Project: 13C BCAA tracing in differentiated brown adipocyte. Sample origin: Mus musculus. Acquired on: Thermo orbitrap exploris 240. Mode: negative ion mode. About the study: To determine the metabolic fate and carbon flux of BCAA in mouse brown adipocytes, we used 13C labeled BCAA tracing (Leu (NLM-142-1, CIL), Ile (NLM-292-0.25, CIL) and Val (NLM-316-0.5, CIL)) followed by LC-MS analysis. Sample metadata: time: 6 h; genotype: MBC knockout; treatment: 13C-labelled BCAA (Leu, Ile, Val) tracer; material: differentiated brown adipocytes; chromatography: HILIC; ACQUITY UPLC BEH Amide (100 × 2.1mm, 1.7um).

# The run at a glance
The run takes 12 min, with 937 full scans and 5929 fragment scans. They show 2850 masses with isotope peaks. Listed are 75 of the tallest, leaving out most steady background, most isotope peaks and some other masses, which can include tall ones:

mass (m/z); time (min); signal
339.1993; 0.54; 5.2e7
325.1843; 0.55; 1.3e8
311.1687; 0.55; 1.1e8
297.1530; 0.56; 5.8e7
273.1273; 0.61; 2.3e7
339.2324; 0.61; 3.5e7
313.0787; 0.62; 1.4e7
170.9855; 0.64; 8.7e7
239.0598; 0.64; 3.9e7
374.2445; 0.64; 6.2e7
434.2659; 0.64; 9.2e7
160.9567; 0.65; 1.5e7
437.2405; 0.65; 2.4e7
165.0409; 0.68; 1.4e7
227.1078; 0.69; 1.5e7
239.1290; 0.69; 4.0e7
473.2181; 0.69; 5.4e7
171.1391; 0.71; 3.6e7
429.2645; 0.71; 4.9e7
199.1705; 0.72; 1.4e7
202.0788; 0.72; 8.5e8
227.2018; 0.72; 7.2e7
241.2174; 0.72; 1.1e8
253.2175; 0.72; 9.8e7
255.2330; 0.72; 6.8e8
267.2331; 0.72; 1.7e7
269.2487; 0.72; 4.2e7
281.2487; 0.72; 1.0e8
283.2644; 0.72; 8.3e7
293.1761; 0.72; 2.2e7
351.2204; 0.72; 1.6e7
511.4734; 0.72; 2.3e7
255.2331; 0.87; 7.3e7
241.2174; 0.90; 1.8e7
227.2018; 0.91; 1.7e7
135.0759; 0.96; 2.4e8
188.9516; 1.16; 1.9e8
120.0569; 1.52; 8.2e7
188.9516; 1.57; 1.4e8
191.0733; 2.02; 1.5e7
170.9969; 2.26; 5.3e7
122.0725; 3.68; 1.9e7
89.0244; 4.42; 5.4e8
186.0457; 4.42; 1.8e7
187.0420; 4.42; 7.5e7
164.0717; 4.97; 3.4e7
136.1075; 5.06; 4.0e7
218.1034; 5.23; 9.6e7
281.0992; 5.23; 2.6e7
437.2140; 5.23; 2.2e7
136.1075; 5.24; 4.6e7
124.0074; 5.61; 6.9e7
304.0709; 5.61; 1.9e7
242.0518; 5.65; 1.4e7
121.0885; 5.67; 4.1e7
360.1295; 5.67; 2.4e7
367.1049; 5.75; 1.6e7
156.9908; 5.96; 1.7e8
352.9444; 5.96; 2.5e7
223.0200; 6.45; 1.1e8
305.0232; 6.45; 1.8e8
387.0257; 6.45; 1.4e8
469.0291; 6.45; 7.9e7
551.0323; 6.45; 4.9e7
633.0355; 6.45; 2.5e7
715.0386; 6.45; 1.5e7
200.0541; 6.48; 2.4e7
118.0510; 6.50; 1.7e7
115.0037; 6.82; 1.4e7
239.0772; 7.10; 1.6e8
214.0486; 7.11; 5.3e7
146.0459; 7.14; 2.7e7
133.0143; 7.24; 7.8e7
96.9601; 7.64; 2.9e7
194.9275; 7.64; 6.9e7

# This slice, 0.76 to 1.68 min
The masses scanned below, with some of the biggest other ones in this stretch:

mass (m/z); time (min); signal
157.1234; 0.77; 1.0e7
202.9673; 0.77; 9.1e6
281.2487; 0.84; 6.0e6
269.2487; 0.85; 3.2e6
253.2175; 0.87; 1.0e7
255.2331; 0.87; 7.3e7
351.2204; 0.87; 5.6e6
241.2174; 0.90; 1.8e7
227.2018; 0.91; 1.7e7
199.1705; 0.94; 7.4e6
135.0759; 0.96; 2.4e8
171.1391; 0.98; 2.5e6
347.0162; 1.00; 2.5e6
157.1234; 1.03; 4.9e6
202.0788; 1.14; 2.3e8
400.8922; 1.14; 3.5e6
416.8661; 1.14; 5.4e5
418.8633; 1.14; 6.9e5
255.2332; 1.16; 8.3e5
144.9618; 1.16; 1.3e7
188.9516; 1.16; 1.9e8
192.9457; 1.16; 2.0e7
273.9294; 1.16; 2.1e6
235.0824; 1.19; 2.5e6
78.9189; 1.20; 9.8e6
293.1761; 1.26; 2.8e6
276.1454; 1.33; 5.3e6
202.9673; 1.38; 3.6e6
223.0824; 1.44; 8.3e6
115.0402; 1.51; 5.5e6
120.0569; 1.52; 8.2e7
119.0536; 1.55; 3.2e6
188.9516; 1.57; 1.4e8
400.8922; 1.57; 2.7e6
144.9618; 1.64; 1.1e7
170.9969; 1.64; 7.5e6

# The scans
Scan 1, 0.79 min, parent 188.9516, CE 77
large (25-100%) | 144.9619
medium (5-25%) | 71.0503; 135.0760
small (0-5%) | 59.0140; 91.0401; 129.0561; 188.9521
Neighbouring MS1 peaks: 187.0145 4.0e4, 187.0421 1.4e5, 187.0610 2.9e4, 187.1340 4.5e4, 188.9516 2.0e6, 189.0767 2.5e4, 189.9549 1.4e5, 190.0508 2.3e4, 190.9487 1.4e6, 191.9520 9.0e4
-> Ion C7H3Cl2O2-, likely [M-H]- of C7H4Cl2O2; structure open.
Peak assignments:
- m/z 188.9521 C7H3Cl2O2- (precursor)
- m/z 144.9619 C6H3Cl2- loss of CO2
Candidates for C7H4Cl2O2 [M-H]-, with the chance of each:
- 0.44 2,4-Dichlorobenzoic acid, O=C(O)c1ccc(Cl)cc1Cl
- 0.11 2,6-dichlorobenzoic acid, O=C(O)c1c(Cl)cccc1Cl
- 0.06 3,4-dichlorobenzoic acid, O=C(O)c1ccc(Cl)c(Cl)c1
- 0.06 2,5-dichlorobenzoic acid, O=C(O)c1cc(Cl)ccc1Cl
- 0.04 2,3-dichlorobenzoic acid, O=C(O)c1cccc(Cl)c1Cl
- 0.29 not listed

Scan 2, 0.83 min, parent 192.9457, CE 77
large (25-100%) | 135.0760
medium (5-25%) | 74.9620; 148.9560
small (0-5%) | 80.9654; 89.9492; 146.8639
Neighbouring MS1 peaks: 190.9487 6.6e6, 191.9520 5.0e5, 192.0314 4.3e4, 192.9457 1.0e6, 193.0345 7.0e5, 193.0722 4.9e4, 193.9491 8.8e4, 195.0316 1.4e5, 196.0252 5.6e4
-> Likely inorganic or metal-containing ion.

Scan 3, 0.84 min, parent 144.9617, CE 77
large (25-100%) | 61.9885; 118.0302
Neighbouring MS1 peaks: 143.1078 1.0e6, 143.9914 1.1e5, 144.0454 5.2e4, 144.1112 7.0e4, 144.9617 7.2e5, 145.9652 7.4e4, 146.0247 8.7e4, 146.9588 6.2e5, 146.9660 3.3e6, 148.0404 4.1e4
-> Comes out with scan 1, which has this ion among its fragments, so it may be a piece broken off in the ion source. Without that clue: Ion formula C6H3Cl2-; adduct and structure open. Possibly formed in the source.

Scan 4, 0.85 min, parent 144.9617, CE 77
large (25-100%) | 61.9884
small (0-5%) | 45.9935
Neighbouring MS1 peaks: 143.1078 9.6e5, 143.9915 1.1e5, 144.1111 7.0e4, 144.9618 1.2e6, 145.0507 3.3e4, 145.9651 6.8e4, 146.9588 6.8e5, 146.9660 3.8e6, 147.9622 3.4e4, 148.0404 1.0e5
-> Comes out with scan 1, whose fragments include this mass, so it may be a piece broken off in the ion source. Going by this scan only: Ion formula C6H3Cl2-; adduct and structure open. Possibly formed in the source. Some main peaks are unassigned, so the spectrum may be mixed.

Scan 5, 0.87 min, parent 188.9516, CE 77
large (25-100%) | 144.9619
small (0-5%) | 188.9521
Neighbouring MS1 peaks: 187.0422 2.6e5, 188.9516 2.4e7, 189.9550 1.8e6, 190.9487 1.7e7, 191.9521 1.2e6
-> Ion C7H3Cl2O2-, likely [M-H]- of C7H4Cl2O2; structure open. Likely class: Benzene and substituted derivatives. A better scan would help confirm this.
Peak assignments:
- m/z 188.9521 C7H3Cl2O2- (precursor)
- m/z 144.9619 C6H3Cl2- loss of CO2
Candidates for C7H4Cl2O2 [M-H]-, with the chance of each:
- 0.35 2,4-Dichlorobenzoic acid, O=C(O)c1ccc(Cl)cc1Cl
- 0.14 3,4-dichlorobenzoic acid, O=C(O)c1ccc(Cl)c(Cl)c1
- 0.13 2,5-dichlorobenzoic acid, O=C(O)c1cc(Cl)ccc1Cl
- 0.38 not listed

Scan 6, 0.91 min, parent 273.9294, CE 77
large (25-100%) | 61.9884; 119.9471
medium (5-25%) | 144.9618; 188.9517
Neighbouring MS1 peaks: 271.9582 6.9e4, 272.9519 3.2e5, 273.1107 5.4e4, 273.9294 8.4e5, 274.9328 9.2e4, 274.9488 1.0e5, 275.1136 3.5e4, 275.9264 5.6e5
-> Likely inorganic or metal-containing ion.

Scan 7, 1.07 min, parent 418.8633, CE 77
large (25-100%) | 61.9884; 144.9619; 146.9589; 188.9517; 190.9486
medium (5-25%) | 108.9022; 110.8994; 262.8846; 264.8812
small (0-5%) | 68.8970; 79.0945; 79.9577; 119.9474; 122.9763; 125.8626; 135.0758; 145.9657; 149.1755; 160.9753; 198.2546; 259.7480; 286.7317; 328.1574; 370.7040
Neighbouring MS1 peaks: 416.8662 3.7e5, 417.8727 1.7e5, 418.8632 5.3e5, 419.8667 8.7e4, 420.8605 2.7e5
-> Likely inorganic or metal-containing ion.

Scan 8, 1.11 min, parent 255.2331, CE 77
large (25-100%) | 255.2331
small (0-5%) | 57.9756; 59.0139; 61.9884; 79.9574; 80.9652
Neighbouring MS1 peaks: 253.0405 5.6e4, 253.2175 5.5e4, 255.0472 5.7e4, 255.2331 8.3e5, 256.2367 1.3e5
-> Ion formula C16H31O2-; adduct and structure open. A better scan would help confirm this.

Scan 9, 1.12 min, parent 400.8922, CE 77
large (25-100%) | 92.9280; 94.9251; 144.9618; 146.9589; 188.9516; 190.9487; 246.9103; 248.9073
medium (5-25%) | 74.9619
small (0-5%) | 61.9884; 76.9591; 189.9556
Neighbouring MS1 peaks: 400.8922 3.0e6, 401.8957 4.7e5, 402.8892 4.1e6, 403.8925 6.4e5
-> This mass peaks at the same time as that of scan 1, and the two masses fit one molecule, C7H4Cl2O2, as [M-H]- there and [2M+Na-2H]- here. From this scan alone: Likely inorganic or metal-containing ion.

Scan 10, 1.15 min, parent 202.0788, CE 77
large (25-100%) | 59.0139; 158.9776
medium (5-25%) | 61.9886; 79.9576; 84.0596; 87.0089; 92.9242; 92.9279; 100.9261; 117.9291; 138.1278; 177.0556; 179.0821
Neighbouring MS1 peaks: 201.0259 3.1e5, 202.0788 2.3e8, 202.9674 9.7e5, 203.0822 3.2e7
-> No confident match or formula.

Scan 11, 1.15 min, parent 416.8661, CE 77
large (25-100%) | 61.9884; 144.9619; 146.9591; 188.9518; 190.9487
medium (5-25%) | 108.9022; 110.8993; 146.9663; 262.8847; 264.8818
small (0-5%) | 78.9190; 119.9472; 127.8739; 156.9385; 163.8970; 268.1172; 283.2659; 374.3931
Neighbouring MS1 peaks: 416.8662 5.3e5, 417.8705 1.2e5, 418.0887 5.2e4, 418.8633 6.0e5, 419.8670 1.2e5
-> Likely inorganic or metal-containing ion.

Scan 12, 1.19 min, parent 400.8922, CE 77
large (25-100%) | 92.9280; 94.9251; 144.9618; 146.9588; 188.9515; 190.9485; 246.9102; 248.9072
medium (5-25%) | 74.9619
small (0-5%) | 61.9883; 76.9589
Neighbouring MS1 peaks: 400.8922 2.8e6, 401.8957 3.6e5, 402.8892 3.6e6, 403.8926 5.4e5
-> This mass peaks at the same time as that of scan 1, and the two masses fit one molecule, C7H4Cl2O2, as [M-H]- there and [2M+Na-2H]- here. Without that clue: Likely inorganic or metal-containing ion.

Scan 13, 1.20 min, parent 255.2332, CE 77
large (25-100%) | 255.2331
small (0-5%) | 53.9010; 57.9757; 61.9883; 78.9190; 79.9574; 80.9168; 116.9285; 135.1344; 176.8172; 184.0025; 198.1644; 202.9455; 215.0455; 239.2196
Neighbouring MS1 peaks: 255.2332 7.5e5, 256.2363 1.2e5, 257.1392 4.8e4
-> Ion formula C16H31O2-; adduct and structure open. A better scan would help confirm this.

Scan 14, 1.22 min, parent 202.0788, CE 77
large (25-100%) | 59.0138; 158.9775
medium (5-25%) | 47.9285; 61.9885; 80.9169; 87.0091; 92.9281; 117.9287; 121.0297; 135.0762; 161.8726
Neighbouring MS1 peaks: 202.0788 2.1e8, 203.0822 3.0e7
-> Unassigned.

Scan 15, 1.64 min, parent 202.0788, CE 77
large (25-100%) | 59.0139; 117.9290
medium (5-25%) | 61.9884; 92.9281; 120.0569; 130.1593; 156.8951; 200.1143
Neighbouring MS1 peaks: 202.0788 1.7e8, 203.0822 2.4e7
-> Unassigned.

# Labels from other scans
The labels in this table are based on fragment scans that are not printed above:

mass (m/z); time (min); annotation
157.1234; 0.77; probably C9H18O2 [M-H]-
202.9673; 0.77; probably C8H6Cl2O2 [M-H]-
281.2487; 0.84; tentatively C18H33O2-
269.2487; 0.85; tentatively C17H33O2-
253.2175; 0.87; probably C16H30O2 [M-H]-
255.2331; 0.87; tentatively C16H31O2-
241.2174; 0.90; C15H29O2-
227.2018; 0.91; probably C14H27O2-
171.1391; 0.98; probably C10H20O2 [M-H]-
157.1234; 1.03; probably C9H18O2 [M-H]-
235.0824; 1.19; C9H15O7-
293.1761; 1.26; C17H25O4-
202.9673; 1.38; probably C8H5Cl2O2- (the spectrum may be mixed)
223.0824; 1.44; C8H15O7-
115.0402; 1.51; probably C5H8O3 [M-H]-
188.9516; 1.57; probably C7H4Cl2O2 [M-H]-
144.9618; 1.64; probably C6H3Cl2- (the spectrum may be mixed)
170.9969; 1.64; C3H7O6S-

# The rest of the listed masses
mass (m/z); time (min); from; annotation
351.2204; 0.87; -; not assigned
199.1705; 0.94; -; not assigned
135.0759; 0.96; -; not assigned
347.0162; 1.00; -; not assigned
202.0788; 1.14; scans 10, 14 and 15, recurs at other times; not assigned (perhaps background, or a peak's tail)
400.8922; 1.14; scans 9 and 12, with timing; probably [2M+Na-2H]- of the molecule that gives 188.9516 (C7H4Cl2O2)
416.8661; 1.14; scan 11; probably an inorganic or metal-containing ion
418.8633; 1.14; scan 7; probably an inorganic or metal-containing ion
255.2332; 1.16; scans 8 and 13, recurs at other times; probably C16H31O2- (perhaps background, or a peak's tail)
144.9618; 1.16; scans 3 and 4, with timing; C6H3Cl2-, probably an in-source fragment of the molecule that gives 188.9516 (C7H4Cl2O2)
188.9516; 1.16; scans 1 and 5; probably C7H4Cl2O2 [M-H]-
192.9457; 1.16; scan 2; probably an inorganic or metal-containing ion
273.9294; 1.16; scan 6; probably an inorganic or metal-containing ion
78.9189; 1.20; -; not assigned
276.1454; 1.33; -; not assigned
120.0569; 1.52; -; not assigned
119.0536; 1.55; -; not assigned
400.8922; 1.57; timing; probably [2M+Na-2H]- of the molecule that gives 188.9516 (C7H4Cl2O2)

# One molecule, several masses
- At 1.16 min, 3 masses probably come from one molecule, C7H4Cl2O2: 188.9516 [M-H]-, 400.8922 [2M+Na-2H]- and 144.9618 fragment.
- At 1.57 min, 2 masses probably come from one molecule, C7H4Cl2O2: 188.9516 [M-H]- and 400.8922 [2M+Na-2H]-.